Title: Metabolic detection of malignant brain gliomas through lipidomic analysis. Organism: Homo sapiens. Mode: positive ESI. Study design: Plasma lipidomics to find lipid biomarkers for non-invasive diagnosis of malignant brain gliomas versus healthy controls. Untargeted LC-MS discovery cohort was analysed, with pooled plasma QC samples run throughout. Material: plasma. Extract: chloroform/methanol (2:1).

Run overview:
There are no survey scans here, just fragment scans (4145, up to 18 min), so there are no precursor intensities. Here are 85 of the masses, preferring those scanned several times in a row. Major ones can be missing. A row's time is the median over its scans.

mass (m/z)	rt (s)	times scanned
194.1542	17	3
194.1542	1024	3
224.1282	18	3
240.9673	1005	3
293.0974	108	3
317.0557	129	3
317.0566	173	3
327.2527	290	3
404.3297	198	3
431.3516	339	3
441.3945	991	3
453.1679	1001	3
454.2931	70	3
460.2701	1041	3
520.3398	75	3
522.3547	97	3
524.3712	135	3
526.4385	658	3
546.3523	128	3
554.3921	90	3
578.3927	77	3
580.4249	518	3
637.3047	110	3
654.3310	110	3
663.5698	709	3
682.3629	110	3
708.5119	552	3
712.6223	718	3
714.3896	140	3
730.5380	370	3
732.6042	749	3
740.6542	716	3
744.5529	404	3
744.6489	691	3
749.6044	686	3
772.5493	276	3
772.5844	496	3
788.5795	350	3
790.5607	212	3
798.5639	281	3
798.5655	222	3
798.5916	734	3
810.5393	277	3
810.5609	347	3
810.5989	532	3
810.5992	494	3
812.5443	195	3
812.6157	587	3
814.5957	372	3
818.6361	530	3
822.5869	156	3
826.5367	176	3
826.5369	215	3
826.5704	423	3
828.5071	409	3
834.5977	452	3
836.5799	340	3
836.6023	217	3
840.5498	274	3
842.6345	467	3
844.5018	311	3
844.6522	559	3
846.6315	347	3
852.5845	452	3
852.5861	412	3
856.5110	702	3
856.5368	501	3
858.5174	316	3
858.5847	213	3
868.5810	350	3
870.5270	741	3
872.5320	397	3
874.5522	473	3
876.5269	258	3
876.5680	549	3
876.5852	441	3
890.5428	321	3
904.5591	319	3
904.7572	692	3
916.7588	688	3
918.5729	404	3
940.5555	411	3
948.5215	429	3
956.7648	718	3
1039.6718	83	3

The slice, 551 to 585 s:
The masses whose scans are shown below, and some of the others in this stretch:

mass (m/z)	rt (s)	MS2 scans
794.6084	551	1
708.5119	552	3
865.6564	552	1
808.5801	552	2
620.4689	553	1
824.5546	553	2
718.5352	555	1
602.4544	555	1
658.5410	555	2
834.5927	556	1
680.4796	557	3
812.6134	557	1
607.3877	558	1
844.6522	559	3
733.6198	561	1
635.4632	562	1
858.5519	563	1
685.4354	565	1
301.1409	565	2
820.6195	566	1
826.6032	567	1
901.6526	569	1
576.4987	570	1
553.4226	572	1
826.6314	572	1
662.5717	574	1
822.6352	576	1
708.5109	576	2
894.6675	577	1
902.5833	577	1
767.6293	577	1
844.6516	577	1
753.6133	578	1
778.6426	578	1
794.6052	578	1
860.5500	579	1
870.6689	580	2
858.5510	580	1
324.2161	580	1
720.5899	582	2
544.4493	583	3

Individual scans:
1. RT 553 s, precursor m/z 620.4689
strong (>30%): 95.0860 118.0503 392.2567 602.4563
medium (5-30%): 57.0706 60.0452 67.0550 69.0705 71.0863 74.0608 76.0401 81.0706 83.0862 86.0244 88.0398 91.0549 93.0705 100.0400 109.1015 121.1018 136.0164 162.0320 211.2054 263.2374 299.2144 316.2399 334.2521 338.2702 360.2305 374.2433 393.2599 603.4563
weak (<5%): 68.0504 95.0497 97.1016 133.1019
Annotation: Fragments with one fitting formula: 121.1018 C9H13+, 118.0503 C4H8NO3+, 109.1015 C8H13+, 100.0400 C4H6NO2+, 95.0860 C7H11+, 93.0705 C7H9+, 91.0549 C7H7+, 88.0398 C3H6NO2+, 86.0244 C3H4NO2+, 83.0862 C6H11+, 81.0706 C6H9+, 76.0401 C2H6NO2+, 74.0608 C3H8NO+, 71.0863 C5H11+, 69.0705 C5H9+, 67.0550 C5H7+, 60.0452 C2H6NO+, 57.0706 C4H9+.

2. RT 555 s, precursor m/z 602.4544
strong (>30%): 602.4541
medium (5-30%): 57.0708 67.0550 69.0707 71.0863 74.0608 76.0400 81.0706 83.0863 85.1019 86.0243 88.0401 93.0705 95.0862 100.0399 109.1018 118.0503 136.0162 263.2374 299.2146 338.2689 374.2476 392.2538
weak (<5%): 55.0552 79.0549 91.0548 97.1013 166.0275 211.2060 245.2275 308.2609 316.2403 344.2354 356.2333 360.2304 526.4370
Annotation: Fragments with one fitting formula: 118.0503 C4H8NO3+, 109.1018 C8H13+, 100.0399 C4H6NO2+, 97.1013 C7H13+, 95.0862 C7H11+, 93.0705 C7H9+, 91.0548 C7H7+, 88.0401 C3H6NO2+, 86.0243 C3H4NO2+, 85.1019 C6H13+, 83.0863 C6H11+, 81.0706 C6H9+, 79.0549 C6H7+, 76.0400 C2H6NO2+, 74.0608 C3H8NO+, 71.0863 C5H11+, 69.0707 C5H9+, 67.0550 C5H7+, 57.0708 C4H9+, 55.0552 C4H7+. Tentative formulas, best first: C40H60NO3+ 0.11.

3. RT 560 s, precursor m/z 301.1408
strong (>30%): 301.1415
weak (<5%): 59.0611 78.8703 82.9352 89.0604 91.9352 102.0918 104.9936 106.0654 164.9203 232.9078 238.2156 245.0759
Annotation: Fragments with one fitting formula: 106.0654 C7H8N+, 89.0604 C4H9O2+, 59.0611 C2H7N2+.

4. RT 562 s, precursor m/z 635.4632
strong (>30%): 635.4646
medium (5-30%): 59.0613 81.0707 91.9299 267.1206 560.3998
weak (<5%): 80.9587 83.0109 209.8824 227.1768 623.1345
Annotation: Fragments with one fitting formula: 81.0707 C6H9+, 59.0613 C2H7N2+. Tentative formulas, best first: C36H63N2O7+ 0.10.

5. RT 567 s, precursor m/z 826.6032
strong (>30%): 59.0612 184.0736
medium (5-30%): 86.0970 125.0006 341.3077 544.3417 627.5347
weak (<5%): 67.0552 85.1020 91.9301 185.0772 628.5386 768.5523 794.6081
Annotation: Fragments with one fitting formula: 86.0970 C5H12N+, 59.0612 C2H7N2+.

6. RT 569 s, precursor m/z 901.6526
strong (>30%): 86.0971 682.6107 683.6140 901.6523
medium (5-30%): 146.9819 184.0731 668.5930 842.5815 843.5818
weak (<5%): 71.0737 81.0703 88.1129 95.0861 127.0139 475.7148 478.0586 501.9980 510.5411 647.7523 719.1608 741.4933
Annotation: Neutral losses: C3H9N to 842.5815. Fragments with one fitting formula: 86.0971 C5H12N+.

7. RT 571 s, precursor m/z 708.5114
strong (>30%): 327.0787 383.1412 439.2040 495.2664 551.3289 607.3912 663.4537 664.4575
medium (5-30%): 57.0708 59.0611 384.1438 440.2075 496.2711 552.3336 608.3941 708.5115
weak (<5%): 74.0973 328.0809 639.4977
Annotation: Neutral losses: C2H7N to 663.4537. Fragments with one fitting formula: 59.0611 C2H7N2+, 57.0708 C4H9+.

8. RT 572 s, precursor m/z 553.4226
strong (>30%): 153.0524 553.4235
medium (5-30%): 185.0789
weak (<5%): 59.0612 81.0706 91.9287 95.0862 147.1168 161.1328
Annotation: Fragments with one fitting formula: 95.0862 C7H11+, 59.0612 C2H7N2+.

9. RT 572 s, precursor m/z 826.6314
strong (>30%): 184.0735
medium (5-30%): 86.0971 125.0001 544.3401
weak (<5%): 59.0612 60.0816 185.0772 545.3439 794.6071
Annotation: Best ion formula, uncertain: C47H89NO8P+. (p = 0.87).
Assigned peaks:
794.6071 C46H85NO7P+
544.3401 C28H51NO7P+
125.0001 C2H6O4P+
86.0971 C5H12N+

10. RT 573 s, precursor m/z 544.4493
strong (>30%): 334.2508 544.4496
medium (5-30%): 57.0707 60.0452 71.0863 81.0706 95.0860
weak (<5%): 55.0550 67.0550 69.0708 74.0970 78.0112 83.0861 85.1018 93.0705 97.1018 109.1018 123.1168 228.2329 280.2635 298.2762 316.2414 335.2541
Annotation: Tentative formulas, best first: C31H63NO4P+ 0.73. If right, neutral C31H62NO4P, [M+H]+. If C31H63NO4P+: fragments: 334.2508 C17H37NO3P+, 280.2635 C18H34NO+, 228.2329 C14H30NO+, 109.1018 C8H13+, 97.1018 C7H13+, 95.0860 C7H11+, 85.1018 C6H13+, 83.0861 C6H11+, 81.0706 C6H9+, 71.0863 C5H11+, 69.0708 C5H9+, 67.0550 C5H7+, 60.0452 C2H6NO+, 57.0707 C4H9+, 55.0550 C4H7+.

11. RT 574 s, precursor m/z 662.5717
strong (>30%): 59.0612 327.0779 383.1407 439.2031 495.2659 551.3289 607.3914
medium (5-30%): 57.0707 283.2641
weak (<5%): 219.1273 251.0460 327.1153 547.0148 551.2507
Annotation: Best ion formula, uncertain: C41H76NO5+. Much of the strong signal is not assigned to this ion.

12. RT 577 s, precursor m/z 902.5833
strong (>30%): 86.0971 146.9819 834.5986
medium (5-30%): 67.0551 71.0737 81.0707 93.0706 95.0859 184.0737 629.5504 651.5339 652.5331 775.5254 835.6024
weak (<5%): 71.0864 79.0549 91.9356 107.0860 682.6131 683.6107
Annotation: Best ion formula, uncertain: C49H86NNaO10P+. This ion alone may not settle the call. (p = 0.73).
Assigned peaks:
146.9819 C2H5NaO4P+
95.0859 C7H11+
93.0706 C7H9+
86.0971 C5H12N+
81.0707 C6H9+
71.0864 C5H11+
67.0551 C5H7+

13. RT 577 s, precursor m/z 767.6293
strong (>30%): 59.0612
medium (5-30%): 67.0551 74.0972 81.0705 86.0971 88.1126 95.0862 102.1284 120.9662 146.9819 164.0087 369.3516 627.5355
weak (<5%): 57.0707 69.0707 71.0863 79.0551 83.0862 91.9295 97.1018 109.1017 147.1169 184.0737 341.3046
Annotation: Fragments with one fitting formula: 102.1284 C6H16N+, 95.0862 C7H11+, 88.1126 C5H14N+, 86.0971 C5H12N+, 81.0705 C6H9+, 74.0972 C4H12N+, 67.0551 C5H7+, 59.0612 C2H7N2+.

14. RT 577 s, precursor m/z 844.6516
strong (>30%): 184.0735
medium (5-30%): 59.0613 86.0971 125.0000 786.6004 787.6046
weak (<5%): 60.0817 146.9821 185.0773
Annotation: Fragments with one fitting formula: 86.0971 C5H12N+, 59.0613 C2H7N2+.

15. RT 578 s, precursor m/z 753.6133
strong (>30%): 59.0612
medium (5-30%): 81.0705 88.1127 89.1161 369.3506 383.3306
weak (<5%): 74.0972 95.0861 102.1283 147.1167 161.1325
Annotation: Fragments with one fitting formula: 88.1127 C5H14N+, 81.0705 C6H9+, 59.0612 C2H7N2+.

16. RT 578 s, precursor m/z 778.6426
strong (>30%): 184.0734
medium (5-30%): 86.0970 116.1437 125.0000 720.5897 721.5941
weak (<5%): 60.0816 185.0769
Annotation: Fragments with one fitting formula: 116.1437 C7H18N+, 86.0970 C5H12N+.

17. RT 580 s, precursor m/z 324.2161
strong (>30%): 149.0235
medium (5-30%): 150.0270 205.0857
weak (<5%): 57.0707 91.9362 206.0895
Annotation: Tentatively 2-O-(3-methylbutyl) 1-O-pentyl benzene-1,2-dicarboxylate, CCCCCOC(=O)c1ccccc1C(=O)OCCC(C)C or a related isomer (C18H26O4, [M+NH4]+). (p = 0.51).
Assigned peaks:
149.0235 C8H5O3+
57.0707 C4H9+

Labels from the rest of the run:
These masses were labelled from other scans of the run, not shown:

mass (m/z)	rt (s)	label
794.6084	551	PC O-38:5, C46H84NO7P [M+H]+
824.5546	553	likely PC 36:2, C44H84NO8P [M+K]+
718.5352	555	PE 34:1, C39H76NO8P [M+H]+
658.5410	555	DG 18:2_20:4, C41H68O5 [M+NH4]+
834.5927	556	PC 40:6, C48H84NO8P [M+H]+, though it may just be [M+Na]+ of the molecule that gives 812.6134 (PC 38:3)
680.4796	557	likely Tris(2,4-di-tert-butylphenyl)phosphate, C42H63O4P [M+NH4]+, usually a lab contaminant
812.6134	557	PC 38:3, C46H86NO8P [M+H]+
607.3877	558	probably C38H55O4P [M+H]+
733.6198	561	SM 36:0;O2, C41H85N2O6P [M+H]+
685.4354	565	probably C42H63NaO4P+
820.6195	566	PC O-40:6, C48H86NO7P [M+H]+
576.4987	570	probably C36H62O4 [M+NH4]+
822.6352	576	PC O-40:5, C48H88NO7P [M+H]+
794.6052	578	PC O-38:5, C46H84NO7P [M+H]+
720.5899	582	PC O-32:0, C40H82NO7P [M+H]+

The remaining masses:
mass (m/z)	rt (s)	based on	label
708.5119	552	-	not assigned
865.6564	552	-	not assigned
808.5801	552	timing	probably [M+Na]+ of the molecule that gives 824.5546 (likely PC 36:2)
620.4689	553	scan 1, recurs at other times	not assigned (perhaps background, or a peak's tail)
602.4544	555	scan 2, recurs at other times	not assigned (perhaps background, or a peak's tail)
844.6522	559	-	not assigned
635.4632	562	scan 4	not assigned
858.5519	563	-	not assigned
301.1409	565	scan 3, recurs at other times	not assigned (perhaps background, or a peak's tail)
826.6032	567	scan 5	not assigned
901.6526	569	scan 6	not assigned
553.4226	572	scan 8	not assigned
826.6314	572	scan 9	tentatively C47H89NO8P+
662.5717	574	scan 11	tentatively C41H76NO5+ (the spectrum may be mixed)
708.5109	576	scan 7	not assigned
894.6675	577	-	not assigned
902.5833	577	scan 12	tentatively C49H86NNaO10P+
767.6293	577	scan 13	not assigned
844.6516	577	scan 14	not assigned
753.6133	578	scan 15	not assigned
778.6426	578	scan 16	not assigned
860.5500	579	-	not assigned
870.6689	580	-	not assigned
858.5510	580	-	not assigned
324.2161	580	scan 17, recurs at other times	tentatively 2-O-(3-methylbutyl) 1-O-pentyl benzene-1,2-dicarboxylate or an isomer, C18H26O4 [M+NH4]+, usually a lab contaminant (perhaps background, or a peak's tail)
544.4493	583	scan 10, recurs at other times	not assigned (perhaps background, or a peak's tail)

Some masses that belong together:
- At 553 s, 2 masses probably come from one molecule, likely PC 36:2 (C44H84NO8P): 824.5546 [M+K]+ and 808.5801 [M+Na]+.